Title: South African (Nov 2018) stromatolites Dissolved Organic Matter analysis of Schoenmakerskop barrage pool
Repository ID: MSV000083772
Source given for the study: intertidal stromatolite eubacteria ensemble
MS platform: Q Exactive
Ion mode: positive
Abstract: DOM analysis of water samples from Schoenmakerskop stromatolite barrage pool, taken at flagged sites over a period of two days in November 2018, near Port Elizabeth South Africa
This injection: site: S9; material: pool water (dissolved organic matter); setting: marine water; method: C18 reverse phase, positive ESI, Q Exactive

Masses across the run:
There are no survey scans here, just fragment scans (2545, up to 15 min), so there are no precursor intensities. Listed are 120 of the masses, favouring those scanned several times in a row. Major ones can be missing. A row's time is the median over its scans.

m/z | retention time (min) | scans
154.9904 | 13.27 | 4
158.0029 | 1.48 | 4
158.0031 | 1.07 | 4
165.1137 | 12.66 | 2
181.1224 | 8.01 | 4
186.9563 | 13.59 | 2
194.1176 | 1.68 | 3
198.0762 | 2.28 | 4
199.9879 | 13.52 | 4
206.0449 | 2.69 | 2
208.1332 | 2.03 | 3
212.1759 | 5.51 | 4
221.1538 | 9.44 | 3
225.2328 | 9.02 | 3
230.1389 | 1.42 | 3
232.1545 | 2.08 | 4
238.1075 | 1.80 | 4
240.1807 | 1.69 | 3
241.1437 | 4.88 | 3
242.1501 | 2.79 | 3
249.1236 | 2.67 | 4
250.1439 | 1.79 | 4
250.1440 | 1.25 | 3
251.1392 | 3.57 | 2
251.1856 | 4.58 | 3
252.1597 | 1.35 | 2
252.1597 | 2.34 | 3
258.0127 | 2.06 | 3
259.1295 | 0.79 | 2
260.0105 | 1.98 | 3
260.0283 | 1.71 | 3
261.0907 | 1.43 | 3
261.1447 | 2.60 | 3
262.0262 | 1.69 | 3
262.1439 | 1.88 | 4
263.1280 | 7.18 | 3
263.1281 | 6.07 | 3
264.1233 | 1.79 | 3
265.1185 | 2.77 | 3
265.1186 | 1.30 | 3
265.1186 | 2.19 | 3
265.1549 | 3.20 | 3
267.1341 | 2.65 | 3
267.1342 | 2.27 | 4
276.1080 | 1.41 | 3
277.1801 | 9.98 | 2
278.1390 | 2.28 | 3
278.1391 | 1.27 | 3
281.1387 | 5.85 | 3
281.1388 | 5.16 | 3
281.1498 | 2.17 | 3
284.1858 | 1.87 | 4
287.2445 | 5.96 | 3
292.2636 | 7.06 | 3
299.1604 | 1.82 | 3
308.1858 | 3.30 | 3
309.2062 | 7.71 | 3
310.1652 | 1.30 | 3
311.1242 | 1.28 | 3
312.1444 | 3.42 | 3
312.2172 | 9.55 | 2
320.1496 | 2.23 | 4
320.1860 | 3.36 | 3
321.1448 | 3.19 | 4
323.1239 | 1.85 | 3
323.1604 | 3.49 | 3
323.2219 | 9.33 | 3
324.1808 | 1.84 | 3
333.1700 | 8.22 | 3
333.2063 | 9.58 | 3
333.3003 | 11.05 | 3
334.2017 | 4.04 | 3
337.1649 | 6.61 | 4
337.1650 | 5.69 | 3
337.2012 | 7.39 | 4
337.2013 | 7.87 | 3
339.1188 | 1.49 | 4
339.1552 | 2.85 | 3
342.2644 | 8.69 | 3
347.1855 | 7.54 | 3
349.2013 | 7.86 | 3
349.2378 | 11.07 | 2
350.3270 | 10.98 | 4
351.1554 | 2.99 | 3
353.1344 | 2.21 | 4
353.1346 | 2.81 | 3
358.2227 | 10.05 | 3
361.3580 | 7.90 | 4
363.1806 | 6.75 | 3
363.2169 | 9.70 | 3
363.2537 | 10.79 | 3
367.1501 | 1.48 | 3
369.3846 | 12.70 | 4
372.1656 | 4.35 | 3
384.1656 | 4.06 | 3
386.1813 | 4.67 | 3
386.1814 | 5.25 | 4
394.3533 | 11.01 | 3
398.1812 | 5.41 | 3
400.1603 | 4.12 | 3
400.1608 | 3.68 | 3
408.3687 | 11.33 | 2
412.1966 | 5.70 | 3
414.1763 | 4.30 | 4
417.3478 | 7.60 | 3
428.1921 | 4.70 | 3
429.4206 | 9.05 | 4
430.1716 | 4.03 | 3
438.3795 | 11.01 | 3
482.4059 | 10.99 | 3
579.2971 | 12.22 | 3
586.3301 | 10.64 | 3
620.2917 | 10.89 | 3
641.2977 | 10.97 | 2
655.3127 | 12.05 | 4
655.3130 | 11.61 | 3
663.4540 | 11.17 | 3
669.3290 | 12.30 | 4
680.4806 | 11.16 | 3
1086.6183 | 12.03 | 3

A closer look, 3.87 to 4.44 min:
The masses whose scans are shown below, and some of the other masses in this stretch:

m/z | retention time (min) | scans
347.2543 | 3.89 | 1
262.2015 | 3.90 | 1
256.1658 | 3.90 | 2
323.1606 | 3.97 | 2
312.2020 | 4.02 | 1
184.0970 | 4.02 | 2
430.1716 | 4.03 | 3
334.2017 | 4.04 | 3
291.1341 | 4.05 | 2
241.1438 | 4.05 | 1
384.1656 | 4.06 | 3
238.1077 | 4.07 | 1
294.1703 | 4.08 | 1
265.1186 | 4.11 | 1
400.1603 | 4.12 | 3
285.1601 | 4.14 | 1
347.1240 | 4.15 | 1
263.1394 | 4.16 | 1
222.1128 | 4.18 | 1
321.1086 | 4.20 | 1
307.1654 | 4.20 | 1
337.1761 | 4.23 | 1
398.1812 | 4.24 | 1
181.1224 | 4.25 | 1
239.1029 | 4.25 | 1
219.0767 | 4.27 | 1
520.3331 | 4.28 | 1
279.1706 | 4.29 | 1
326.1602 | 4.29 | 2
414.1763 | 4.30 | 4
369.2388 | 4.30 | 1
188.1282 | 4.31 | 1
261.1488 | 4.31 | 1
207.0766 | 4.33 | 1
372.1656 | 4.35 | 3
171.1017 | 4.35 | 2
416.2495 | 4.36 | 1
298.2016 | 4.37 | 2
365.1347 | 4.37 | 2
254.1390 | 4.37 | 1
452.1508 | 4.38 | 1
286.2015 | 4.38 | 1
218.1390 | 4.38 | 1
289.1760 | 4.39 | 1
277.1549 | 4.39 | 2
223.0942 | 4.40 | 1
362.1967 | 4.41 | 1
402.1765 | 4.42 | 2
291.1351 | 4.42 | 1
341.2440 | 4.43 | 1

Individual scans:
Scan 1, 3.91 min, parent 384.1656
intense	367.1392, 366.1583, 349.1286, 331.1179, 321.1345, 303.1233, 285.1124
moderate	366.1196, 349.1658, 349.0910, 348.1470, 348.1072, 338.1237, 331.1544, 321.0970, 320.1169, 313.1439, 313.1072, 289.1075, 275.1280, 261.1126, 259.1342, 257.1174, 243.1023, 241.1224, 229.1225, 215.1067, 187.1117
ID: Likely formula C18H22O8 ([M+NH4]+, ion C18H26NO8+). Confidence 0.98.
Peak formulas, by exact mass: m/z 367.1392 C18H23O8+ (loss of NH3); m/z 349.1286 C18H21O7+ (loss of H2O + NH3); m/z 338.1237 C16H20NO7+ (loss of C2H6O); m/z 331.1179 C18H19O6+ (loss of 2 H2O + NH3); m/z 321.0970 C16H17O7+; m/z 313.1072 C18H17O5+; m/z 303.1233 C17H19O5+; m/z 289.1075 C16H17O5+; m/z 285.1124 C17H17O4+; m/z 275.1280 C16H19O4+; m/z 261.1126 C15H17O4+; m/z 257.1174 C16H17O3+; m/z 243.1023 C15H15O3+; m/z 241.1224 C16H17O2+; m/z 229.1225 C15H17O2+; m/z 215.1067 C14H15O2+; m/z 187.1117 C13H15O+

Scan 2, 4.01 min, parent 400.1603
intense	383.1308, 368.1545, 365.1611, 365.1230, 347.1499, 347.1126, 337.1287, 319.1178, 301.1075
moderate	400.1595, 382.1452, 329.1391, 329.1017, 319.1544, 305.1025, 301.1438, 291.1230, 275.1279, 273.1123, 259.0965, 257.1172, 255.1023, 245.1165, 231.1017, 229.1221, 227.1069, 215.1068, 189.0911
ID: Likely formula C18H22O9 ([M+NH4]+, ion C18H26NO9+). Confidence 0.98.
Peak formulas, by exact mass: m/z 400.1595 precursor; m/z 365.1230 C18H21O8+ (loss of H2O + NH3); m/z 347.1126 C18H19O7+ (loss of 2 H2O + NH3); m/z 337.1287 C17H21O7+ (loss of CH5NO2); m/z 329.1017 C18H17O6+; m/z 319.1178 C17H19O6+; m/z 305.1025 C16H17O6+; m/z 301.1075 C17H17O5+; m/z 291.1230 C16H19O5+; m/z 275.1279 C16H19O4+; m/z 273.1123 C16H17O4+; m/z 259.0965 C15H15O4+; m/z 257.1172 C16H17O3+; m/z 255.1023 C16H15O3+; m/z 245.1165 C15H17O3+; m/z 231.1017 C14H15O3+; m/z 229.1221 C15H17O2+; m/z 227.1069 C15H15O2+; m/z 215.1068 C14H15O2+; m/z 189.0911 C12H13O2+

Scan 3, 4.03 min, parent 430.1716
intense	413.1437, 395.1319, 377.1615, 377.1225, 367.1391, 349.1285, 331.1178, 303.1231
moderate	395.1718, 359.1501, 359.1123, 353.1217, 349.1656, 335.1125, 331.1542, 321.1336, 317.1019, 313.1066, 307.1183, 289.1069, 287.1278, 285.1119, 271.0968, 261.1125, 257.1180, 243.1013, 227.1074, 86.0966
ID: Ion formula C19H28NO10+; adduct and structure open. Confidence 1.00.
Peak formulas, by exact mass: m/z 413.1437 C19H25O10+ (loss of NH3); m/z 377.1225 C19H21O8+ (loss of 2 H2O + NH3); m/z 367.1391 C18H23O8+ (loss of CH5NO2); m/z 359.1123 C19H19O7+; m/z 349.1285 C18H21O7+; m/z 335.1125 C17H19O7+; m/z 331.1178 C18H19O6+; m/z 321.1336 C17H21O6+; m/z 317.1019 C17H17O6+; m/z 313.1066 C18H17O5+; m/z 307.1183 C16H19O6+; m/z 303.1231 C17H19O5+; m/z 289.1069 C16H17O5+; m/z 287.1278 C17H19O4+; m/z 285.1119 C17H17O4+; m/z 271.0968 C16H15O4+; m/z 261.1125 C15H17O4+; m/z 257.1180 C16H17O3+; m/z 227.1074 C15H15O2+

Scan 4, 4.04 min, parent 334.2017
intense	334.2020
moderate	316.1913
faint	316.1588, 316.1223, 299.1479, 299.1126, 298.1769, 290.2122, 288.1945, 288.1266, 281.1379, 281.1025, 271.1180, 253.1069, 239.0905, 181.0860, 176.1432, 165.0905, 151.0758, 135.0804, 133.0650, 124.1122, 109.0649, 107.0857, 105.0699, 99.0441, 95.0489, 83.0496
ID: Likely formula C19H27NO4 ([M+H]+, ion C19H28NO4+). Confidence 0.75.
Peak formulas, by exact mass: m/z 334.2020 precursor; m/z 316.1913 C19H26NO3+ (loss of H2O); m/z 290.2122 C18H28NO2+ (loss of CO2); m/z 181.0860 C10H13O3+; m/z 176.1432 C12H18N+; m/z 165.0905 C10H13O2+; m/z 151.0758 C9H11O2+; m/z 135.0804 C9H11O+; m/z 133.0650 C9H9O+; m/z 124.1122 C8H14N+; m/z 109.0649 C7H9O+; m/z 107.0857 C8H11+; m/z 105.0699 C8H9+; m/z 99.0441 C5H7O2+; m/z 95.0489 C6H7O+; m/z 83.0496 C5H7O+
Candidates for C19H27NO4 [M+H]+, with the chance of each: 0.09 Drotebanol, COc1ccc2c(c1OC)C13CCN(C)C(C2)C1(O)CCC(O)C3; 0.04 C=C1CC(O)C2C(OC(=O)C2N2CCCCC2)C2C(C)C(=O)CC12; 0.87 other

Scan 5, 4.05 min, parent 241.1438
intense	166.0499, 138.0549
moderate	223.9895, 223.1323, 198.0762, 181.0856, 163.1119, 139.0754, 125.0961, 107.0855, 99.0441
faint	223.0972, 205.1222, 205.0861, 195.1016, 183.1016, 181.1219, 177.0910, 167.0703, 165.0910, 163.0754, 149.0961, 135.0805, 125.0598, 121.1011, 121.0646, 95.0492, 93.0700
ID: Ion formula probably C13H21O4+. Some main peaks are unassigned, so the spectrum may be mixed.

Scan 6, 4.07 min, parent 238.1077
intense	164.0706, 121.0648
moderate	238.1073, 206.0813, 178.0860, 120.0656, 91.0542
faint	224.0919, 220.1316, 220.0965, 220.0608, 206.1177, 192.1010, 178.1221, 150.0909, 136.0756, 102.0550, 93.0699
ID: Likely formula C12H15NO4 ([M+H]+, ion C12H16NO4+). Confidence 0.95.
Peak formulas, by exact mass: m/z 238.1073 precursor; m/z 220.0965 C12H14NO3+ (loss of H2O); m/z 206.0813 C11H12NO3+ (loss of CH4O); m/z 178.0860 C10H12NO2+ (loss of C2H4O2); m/z 164.0706 C9H10NO2+ (loss of C3H6O2); m/z 136.0756 C8H10NO+; m/z 121.0648 C8H9O+; m/z 120.0656 C4H10NO3+; m/z 102.0550 C4H8NO2+; m/z 93.0699 C7H9+; m/z 91.0542 C7H7+
Candidates for C12H15NO4 [M+H]+, with the chance of each: 0.13 CC(C(=O)O)C(=O)NCCc1ccc(O)cc1; 0.03 4-[2-(4-hydroxyphenyl)ethylamino]-4-oxobutanoic acid, O=C(O)CCC(=O)NCCc1ccc(O)cc1; 0.84 other

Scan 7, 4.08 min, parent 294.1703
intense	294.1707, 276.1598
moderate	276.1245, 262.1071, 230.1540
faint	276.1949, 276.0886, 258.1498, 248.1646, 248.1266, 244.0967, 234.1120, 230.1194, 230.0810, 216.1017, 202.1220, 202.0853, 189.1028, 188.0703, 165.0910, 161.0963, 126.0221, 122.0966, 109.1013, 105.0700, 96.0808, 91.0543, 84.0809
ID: Ion formula C16H24NO4+; adduct and structure open. Confidence 0.98.
Peak formulas, by exact mass: m/z 294.1707 precursor; m/z 276.1598 C16H22NO3+ (loss of H2O); m/z 258.1498 C16H20NO2+ (loss of 2 H2O); m/z 248.1646 C15H22NO2+ (loss of CH2O2); m/z 234.1120 C13H16NO3+ (loss of C3H8O); m/z 230.1540 C15H20NO+ (loss of CH2O2 + H2O); m/z 216.1017 C13H14NO2+; m/z 202.1220 C13H16NO+ (loss of C3H8O3); m/z 165.0910 C10H13O2+; m/z 161.0963 C11H13O+; m/z 122.0966 C8H12N+; m/z 109.1013 C8H13+; m/z 105.0700 C8H9+; m/z 96.0808 C6H10N+; m/z 91.0543 C7H7+; m/z 84.0809 C5H10N+

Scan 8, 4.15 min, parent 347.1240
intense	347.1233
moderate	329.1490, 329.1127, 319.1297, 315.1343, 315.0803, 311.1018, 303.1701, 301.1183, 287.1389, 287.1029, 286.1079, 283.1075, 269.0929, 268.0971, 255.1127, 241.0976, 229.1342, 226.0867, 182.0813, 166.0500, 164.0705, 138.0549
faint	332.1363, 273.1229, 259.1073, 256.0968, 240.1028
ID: Likely formula C17H18N2O6 ([M+H]+, ion C17H19N2O6+). Confidence 0.79.
Peak formulas, by exact mass: m/z 347.1233 precursor; m/z 329.1127 C17H17N2O5+ (loss of H2O); m/z 319.1297 C16H19N2O5+ (loss of CO); m/z 311.1018 C17H15N2O4+ (loss of 2 H2O); m/z 301.1183 C16H17N2O4+ (loss of CH2O2); m/z 287.1029 C15H15N2O4+ (loss of C2H4O2); m/z 286.1079 C16H16NO4+ (loss of CH3NO2); m/z 283.1075 C16H15N2O3+ (loss of CH2O2 + H2O); m/z 273.1229 C15H17N2O3+ (loss of C2H2O3); m/z 269.0929 C15H13N2O3+ (loss of C2H6O3); m/z 268.0971 C16H14NO3+ (loss of CH5NO3); m/z 259.1073 C14H15N2O3+ (loss of C3H4O3); m/z 256.0968 C15H14NO3+ (loss of C2H5NO3); m/z 255.1127 C15H15N2O2+ (loss of C2H4O4); m/z 241.0976 C14H13N2O2+; m/z 240.1028 C15H14NO2+; m/z 229.1342 C14H17N2O+; m/z 226.0867 C14H12NO2+; m/z 182.0813 C9H12NO3+; m/z 166.0500 C8H8NO3+; m/z 164.0705 C9H10NO2+; m/z 138.0549 C7H8NO2+
Candidates for C17H18N2O6 [M+H]+, with the chance of each: 0.19 O=Cc1cc(CCC(=O)O)c(Cc2[nH]c(C=O)cc2CCC(=O)O)[nH]1; 0.81 other

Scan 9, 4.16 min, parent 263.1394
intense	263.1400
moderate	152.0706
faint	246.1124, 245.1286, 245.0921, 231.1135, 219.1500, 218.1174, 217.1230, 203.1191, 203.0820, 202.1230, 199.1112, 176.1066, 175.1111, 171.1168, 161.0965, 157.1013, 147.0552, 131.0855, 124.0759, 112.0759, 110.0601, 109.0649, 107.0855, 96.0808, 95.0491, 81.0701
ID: Ion formula probably C14H19N2O3+. This ion alone may not settle the call. Confidence 0.89.
Peak formulas, by exact mass: m/z 263.1400 precursor; m/z 246.1124 C14H16NO3+ (loss of NH3); m/z 245.1286 C14H17N2O2+ (loss of H2O); m/z 231.1135 C13H15N2O2+ (loss of CH4O); m/z 219.1500 C13H19N2O+ (loss of CO2); m/z 218.1174 C13H16NO2+ (loss of CH3NO); m/z 203.0820 C11H11N2O2+ (loss of C3H8O); m/z 202.1230 C13H16NO+ (loss of CH3NO2); m/z 176.1066 C11H14NO+ (loss of C3H5NO2); m/z 175.1111 C12H15O+ (loss of C2H4N2O2); m/z 171.1168 C13H15+ (loss of CH4N2O3); m/z 161.0965 C11H13O+; m/z 157.1013 C12H13+; m/z 152.0706 C8H10NO2+; m/z 147.0552 C8H7N2O+; m/z 131.0855 C10H11+; m/z 124.0759 C7H10NO+; m/z 112.0759 C6H10NO+; m/z 110.0601 C6H8NO+; m/z 109.0649 C7H9O+; m/z 107.0855 C8H11+; m/z 96.0808 C6H10N+; m/z 95.0491 C6H7O+; m/z 81.0701 C6H9+

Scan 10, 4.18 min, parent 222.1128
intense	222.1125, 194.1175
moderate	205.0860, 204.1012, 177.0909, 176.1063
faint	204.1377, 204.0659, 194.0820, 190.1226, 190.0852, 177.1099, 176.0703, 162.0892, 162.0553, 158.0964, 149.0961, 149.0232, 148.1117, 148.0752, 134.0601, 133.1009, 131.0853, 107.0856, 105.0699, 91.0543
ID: Ion formula C12H16NO3+; adduct and structure open. Confidence 1.00.
Peak formulas, by exact mass: m/z 222.1125 precursor; m/z 205.0860 C12H13O3+ (loss of NH3); m/z 204.1012 C12H14NO2+ (loss of H2O); m/z 194.1175 C11H16NO2+ (loss of CO); m/z 177.0909 C11H13O2+ (loss of CH3NO); m/z 176.1063 C11H14NO+ (loss of CH2O2); m/z 149.0961 C10H13O+ (loss of C2H3NO2); m/z 148.1117 C10H14N+ (loss of C2H2O3); m/z 148.0752 C9H10NO+ (loss of C3H6O2)

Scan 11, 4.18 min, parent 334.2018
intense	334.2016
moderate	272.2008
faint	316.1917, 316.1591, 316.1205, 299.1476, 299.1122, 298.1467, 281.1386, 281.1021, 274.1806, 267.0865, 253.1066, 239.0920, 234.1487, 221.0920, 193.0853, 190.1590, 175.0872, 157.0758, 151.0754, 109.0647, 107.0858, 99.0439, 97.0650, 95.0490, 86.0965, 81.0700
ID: Ion formula probably C19H28NO4+. Confidence 0.72.
Peak formulas, by exact mass: m/z 334.2016 precursor; m/z 316.1917 C19H26NO3+ (loss of H2O); m/z 274.1806 C17H24NO2+ (loss of C2H4O2); m/z 272.2008 C18H26NO+ (loss of CH2O3); m/z 234.1487 C14H20NO2+; m/z 193.0853 C11H13O3+; m/z 190.1590 C13H20N+; m/z 151.0754 C9H11O2+; m/z 109.0647 C7H9O+; m/z 107.0858 C8H11+; m/z 99.0439 C5H7O2+; m/z 97.0650 C6H9O+; m/z 95.0490 C6H7O+; m/z 86.0965 C5H12N+; m/z 81.0700 C6H9+

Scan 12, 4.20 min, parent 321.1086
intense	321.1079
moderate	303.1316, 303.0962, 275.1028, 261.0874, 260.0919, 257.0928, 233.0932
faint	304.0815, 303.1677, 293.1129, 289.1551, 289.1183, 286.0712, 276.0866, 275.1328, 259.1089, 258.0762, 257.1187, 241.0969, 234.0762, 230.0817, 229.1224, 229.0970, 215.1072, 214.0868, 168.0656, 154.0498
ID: Ion formula C15H17N2O6+; adduct and structure open. Confidence 0.98.
Peak formulas, by exact mass: m/z 321.1079 precursor; m/z 304.0815 C15H14NO6+ (loss of NH3); m/z 293.1129 C14H17N2O5+ (loss of CO); m/z 286.0712 C15H12NO5+ (loss of H2O + NH3); m/z 276.0866 C14H14NO5+ (loss of CH3NO); m/z 275.1028 C14H15N2O4+ (loss of CH2O2); m/z 261.0874 C13H13N2O4+ (loss of C2H4O2); m/z 260.0919 C14H14NO4+ (loss of CH3NO2); m/z 258.0762 C14H12NO4+ (loss of CH5NO2); m/z 257.0928 C14H13N2O3+ (loss of CH2O2 + H2O); m/z 241.0969 C14H13N2O2+ (loss of CH4O4); m/z 234.0762 C12H12NO4+ (loss of C3H5NO2); m/z 230.0817 C13H12NO3+ (loss of C2H5NO3); m/z 229.0970 C13H13N2O2+ (loss of C2H4O4); m/z 215.1072 C14H15O2+; m/z 214.0868 C13H12NO2+; m/z 168.0656 C8H10NO3+; m/z 154.0498 C7H8NO3+

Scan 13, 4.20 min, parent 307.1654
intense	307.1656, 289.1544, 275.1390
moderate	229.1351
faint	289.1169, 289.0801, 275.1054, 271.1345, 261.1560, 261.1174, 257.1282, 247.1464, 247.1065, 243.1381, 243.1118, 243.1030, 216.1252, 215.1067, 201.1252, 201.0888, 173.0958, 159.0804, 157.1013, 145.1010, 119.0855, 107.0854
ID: Likely formula C16H22N2O4 ([M+H]+, ion C16H23N2O4+). Confidence 0.73.
Peak formulas, by exact mass: m/z 307.1656 precursor; m/z 289.1544 C16H21N2O3+ (loss of H2O); m/z 275.1390 C15H19N2O3+ (loss of CH4O); m/z 257.1282 C15H17N2O2+

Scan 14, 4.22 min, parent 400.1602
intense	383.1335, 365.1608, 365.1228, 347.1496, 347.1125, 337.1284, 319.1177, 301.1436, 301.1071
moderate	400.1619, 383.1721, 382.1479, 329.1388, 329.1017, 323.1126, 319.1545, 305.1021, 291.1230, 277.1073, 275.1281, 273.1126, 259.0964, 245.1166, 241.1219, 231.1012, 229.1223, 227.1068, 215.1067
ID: Likely formula C18H22O9 ([M+NH4]+, ion C18H26NO9+). Confidence 0.98.
Peak formulas, by exact mass: m/z 400.1619 precursor; m/z 383.1335 C18H23O9+ (loss of NH3); m/z 365.1228 C18H21O8+ (loss of H2O + NH3); m/z 347.1125 C18H19O7+ (loss of 2 H2O + NH3); m/z 337.1284 C17H21O7+ (loss of CH5NO2); m/z 329.1017 C18H17O6+; m/z 323.1126 C16H19O7+ (loss of C2H7NO2); m/z 319.1177 C17H19O6+; m/z 305.1021 C16H17O6+; m/z 301.1071 C17H17O5+; m/z 291.1230 C16H19O5+; m/z 277.1073 C15H17O5+; m/z 275.1281 C16H19O4+; m/z 273.1126 C16H17O4+; m/z 259.0964 C15H15O4+; m/z 245.1166 C15H17O3+; m/z 241.1219 C16H17O2+; m/z 231.1012 C14H15O3+; m/z 229.1223 C15H17O2+; m/z 227.1068 C15H15O2+; m/z 215.1067 C14H15O2+

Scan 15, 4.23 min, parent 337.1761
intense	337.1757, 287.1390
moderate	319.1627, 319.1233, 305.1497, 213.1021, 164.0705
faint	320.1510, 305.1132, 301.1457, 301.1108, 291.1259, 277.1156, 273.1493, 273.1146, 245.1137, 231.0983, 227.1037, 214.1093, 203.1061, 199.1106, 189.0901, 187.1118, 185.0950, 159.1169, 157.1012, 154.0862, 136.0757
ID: Ion formula probably C17H25N2O5+. Confidence 0.65.
Peak formulas, by exact mass: m/z 337.1757 precursor; m/z 305.1497 C16H21N2O4+ (loss of CH4O); m/z 287.1390 C16H19N2O3+; m/z 245.1137 C10H17N2O5+ (loss of C7H8); m/z 203.1061 C13H15O2+; m/z 164.0705 C9H10NO2+; m/z 154.0862 C8H12NO2+; m/z 136.0757 C8H10NO+

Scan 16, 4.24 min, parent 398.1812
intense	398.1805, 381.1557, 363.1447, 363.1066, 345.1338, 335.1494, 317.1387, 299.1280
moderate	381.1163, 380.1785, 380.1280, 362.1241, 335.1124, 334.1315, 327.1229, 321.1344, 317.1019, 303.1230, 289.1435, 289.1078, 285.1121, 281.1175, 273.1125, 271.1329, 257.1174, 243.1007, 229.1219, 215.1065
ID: Likely formula C19H24O8 ([M+NH4]+, ion C19H28NO8+). Confidence 0.98.
Peak formulas, by exact mass: m/z 398.1805 precursor; m/z 363.1447 C19H23O7+ (loss of H2O + NH3); m/z 345.1338 C19H21O6+ (loss of 2 H2O + NH3); m/z 335.1494 C18H23O6+ (loss of CH5NO2); m/z 335.1124 C17H19O7+; m/z 327.1229 C19H19O5+; m/z 317.1387 C18H21O5+; m/z 317.1019 C17H17O6+; m/z 303.1230 C17H19O5+; m/z 299.1280 C18H19O4+; m/z 289.1435 C17H21O4+; m/z 289.1078 C16H17O5+; m/z 285.1121 C17H17O4+; m/z 281.1175 C18H17O3+; m/z 273.1125 C16H17O4+; m/z 271.1329 C17H19O3+; m/z 257.1174 C16H17O3+; m/z 229.1219 C15H17O2+; m/z 215.1065 C14H15O2+

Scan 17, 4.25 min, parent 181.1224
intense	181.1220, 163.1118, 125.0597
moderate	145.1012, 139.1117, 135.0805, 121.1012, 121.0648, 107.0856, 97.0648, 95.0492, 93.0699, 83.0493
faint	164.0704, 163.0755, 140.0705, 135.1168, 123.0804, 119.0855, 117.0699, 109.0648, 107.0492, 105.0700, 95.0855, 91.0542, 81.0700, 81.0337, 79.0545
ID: Likely formula C11H16O2 ([M+H]+, ion C11H17O2+). Confidence 0.94.
Peak formulas, by exact mass: m/z 181.1220 precursor; m/z 163.1118 C11H15O+ (loss of H2O); m/z 145.1012 C11H13+ (loss of 2 H2O); m/z 139.1117 C9H15O+ (loss of C2H2O); m/z 135.1168 C10H15+ (loss of CH2O2); m/z 135.0805 C9H11O+ (loss of C2H6O); m/z 125.0597 C7H9O2+ (loss of C4H8); m/z 123.0804 C8H11O+ (loss of C3H6O); m/z 121.1012 C9H13+ (loss of C2H4O2); m/z 121.0648 C8H9O+ (loss of C3H8O); m/z 107.0856 C8H11+ (loss of C3H6O2); m/z 107.0492 C7H7O+ (loss of C4H10O); m/z 97.0648 C6H9O+ (loss of C5H8O); m/z 95.0492 C6H7O+ (loss of C5H10O); m/z 93.0699 C7H9+ (loss of C4H8O2); m/z 83.0493 C5H7O+ (loss of C6H10O); m/z 79.0545 C6H7+
Candidates for C11H16O2 [M+H]+, with the chance of each: 0.10 3-methyl-1-(7-oxabicyclo[2.2.1]heptan-2-yl)but-2-en-1-one, CC(C)=CC(=O)C1CC2CCC1O2; 0.06 2,2-dimethyl-5,6,7,8-tetrahydro-3H-chromen-4-one, CC1(C)CC(=O)C2=C(CCCC2)O1; 0.03 CC(C)=CC(=O)CC1CCCC1=O (in silico); 0.81 other

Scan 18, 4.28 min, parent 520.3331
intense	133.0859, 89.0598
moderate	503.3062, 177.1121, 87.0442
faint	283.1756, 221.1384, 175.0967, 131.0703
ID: [M+NH4]+, C22H46O12, OCCOCCOCCOCCOCCOCCOCCOCCOCCOCCOCCO, undecaethylene glycol [level 2].
Peak formulas, by exact mass: m/z 503.3062 C22H47O12+ (loss of NH3); m/z 221.1384 C10H21O5+ (piece *CCOCCOCCOCCOCCO); m/z 177.1121 C8H17O4+ (piece *CCOCCOCCOCCO); m/z 175.0967 C8H15O4+; m/z 133.0859 C6H13O3+ (piece *CCOCCOCCO); m/z 131.0703 C6H11O3+; m/z 89.0598 C4H9O2+ (piece *CCOCCO); m/z 87.0442 C4H7O2+

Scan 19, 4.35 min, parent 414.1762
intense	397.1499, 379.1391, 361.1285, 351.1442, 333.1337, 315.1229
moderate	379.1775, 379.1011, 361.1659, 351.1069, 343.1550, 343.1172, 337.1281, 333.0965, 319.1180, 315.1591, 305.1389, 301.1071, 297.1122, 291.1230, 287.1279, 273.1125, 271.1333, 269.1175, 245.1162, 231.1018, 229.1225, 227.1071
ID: Likely formula C19H24O9 ([M+NH4]+, ion C19H28NO9+). Confidence 0.99.
Peak formulas, by exact mass: m/z 397.1499 C19H25O9+ (loss of NH3); m/z 379.1391 C19H23O8+ (loss of H2O + NH3); m/z 361.1285 C19H21O7+ (loss of 2 H2O + NH3); m/z 351.1442 C18H23O7+ (loss of CH5NO2); m/z 351.1069 C17H19O8+; m/z 343.1172 C19H19O6+; m/z 337.1281 C17H21O7+ (loss of C2H7NO2); m/z 333.1337 C18H21O6+; m/z 333.0965 C17H17O7+; m/z 319.1180 C17H19O6+; m/z 315.1229 C18H19O5+; m/z 305.1389 C17H21O5+; m/z 301.1071 C17H17O5+; m/z 297.1122 C18H17O4+; m/z 291.1230 C16H19O5+; m/z 287.1279 C17H19O4+; m/z 273.1125 C16H17O4+; m/z 271.1333 C17H19O3+; m/z 269.1175 C17H17O3+; m/z 231.1018 C14H15O3+; m/z 229.1225 C15H17O2+; m/z 227.1071 C15H15O2+

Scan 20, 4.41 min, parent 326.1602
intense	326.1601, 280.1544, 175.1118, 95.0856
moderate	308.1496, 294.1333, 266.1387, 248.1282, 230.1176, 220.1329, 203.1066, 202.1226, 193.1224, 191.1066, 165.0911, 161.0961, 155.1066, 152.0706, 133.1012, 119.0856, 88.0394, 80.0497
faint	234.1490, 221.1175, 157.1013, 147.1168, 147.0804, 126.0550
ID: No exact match. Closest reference: 3-Pyrrolidineacetic acid, 2-carboxy-4-[(1Z,3E,5R)-5-carboxy-1-methyl-1,3-hexadien-1-yl]-, (2S,3S,4S)-, CC(=CC=CC(C)C(=O)O)C1CNC(C(=O)O)C1CC(=O)O ([M+H]+ 312.1442), shifted by +14.0157 (+CH2). That gives C16H23NO6 ([M+H]+). Most simply one more CH2 (methylated form or homolog), position undetermined. The formula is firmer than the structure.
Peak formulas, by exact mass: m/z 326.1601 precursor; m/z 308.1496 C16H22NO5+ (loss of H2O); m/z 294.1333 C15H20NO5+ (loss of CH4O); m/z 280.1544 C15H22NO4+ (loss of CH2O2); m/z 266.1387 C14H20NO4+ (loss of C2H4O2); m/z 248.1282 C14H18NO3+ (loss of C2H6O3); m/z 234.1490 C14H20NO2+ (loss of C2H4O4); m/z 230.1176 C14H16NO2+; m/z 221.1175 C13H17O3+; m/z 220.1329 C13H18NO2+; m/z 203.1066 C13H15O2+; m/z 202.1226 C13H16NO+; m/z 193.1224 C12H17O2+; m/z 191.1066 C12H15O2+; m/z 175.1118 C12H15O+; m/z 165.0911 C10H13O2+; m/z 161.0961 C11H13O+; m/z 157.1013 C12H13+; m/z 155.1066 C9H15O2+; m/z 152.0706 C8H10NO2+; m/z 147.1168 C11H15+; m/z 147.0804 C10H11O+; m/z 133.1012 C10H13+; m/z 126.0550 C6H8NO2+; m/z 119.0856 C9H11+; m/z 95.0856 C7H11+; m/z 88.0394 C3H6NO2+; m/z 80.0497 C5H6N+

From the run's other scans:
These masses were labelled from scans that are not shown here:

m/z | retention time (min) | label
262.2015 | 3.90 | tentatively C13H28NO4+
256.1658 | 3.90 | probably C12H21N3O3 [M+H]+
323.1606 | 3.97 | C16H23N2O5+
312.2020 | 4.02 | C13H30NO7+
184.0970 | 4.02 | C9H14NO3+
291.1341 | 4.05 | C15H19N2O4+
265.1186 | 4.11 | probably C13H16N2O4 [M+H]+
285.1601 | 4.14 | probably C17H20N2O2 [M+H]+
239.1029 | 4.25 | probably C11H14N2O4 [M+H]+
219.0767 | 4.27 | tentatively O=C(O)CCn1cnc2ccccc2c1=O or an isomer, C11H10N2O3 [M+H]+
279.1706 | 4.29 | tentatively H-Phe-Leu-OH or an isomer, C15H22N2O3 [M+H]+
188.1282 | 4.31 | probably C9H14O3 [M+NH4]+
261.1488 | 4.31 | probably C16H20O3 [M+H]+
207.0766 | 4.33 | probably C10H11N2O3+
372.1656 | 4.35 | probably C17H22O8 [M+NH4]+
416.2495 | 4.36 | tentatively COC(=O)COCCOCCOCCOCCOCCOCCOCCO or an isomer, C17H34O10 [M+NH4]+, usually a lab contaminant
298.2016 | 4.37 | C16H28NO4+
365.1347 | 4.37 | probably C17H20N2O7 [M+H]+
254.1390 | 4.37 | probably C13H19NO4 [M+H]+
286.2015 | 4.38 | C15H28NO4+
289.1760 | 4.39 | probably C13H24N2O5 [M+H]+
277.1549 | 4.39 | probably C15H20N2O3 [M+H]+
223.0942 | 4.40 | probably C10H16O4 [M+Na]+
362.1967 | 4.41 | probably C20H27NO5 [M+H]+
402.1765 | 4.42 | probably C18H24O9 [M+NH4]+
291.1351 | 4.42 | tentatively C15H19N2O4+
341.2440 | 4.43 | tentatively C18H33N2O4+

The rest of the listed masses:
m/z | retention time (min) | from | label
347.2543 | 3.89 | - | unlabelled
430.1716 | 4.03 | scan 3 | C19H28NO10+
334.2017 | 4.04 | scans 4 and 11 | probably C19H27NO4 [M+H]+
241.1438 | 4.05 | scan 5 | tentatively C13H21O4+ (the spectrum may be mixed)
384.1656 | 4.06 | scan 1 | probably C18H22O8 [M+NH4]+
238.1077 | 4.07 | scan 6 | probably C12H15NO4 [M+H]+
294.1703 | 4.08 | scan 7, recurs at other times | C16H24NO4+ (perhaps background, or a peak's tail)
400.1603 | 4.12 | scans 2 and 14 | probably C18H22O9 [M+NH4]+
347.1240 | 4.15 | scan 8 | probably C17H18N2O6 [M+H]+
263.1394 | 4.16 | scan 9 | tentatively C14H19N2O3+
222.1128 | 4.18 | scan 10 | C12H16NO3+
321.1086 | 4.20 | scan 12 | C15H17N2O6+
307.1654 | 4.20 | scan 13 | probably C16H22N2O4 [M+H]+
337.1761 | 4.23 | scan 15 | tentatively C17H25N2O5+
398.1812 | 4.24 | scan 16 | probably C19H24O8 [M+NH4]+
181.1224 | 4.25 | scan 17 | probably C11H16O2 [M+H]+
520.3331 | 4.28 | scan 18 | putatively undecaethylene glycol, C22H46O12 [M+NH4]+, usually a lab contaminant
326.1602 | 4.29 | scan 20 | probably C16H23NO6 [M+H]+
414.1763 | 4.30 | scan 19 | probably C19H24O9 [M+NH4]+
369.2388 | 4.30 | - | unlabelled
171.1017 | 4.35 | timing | probably [M+H]+ of the molecule that gives 188.1282 (C9H14O3)
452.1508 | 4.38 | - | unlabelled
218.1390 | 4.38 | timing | probably [M+NH4]+ of the molecule that gives 223.0942 (C10H16O4)

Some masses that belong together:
- At 4.31 min, 2 masses probably come from one molecule, C9H14O3: 188.1282 [M+NH4]+ and 171.1017 [M+H]+.
- At 4.40 min, 2 masses probably come from one molecule, C10H16O4: 223.0942 [M+Na]+ and 218.1390 [M+NH4]+.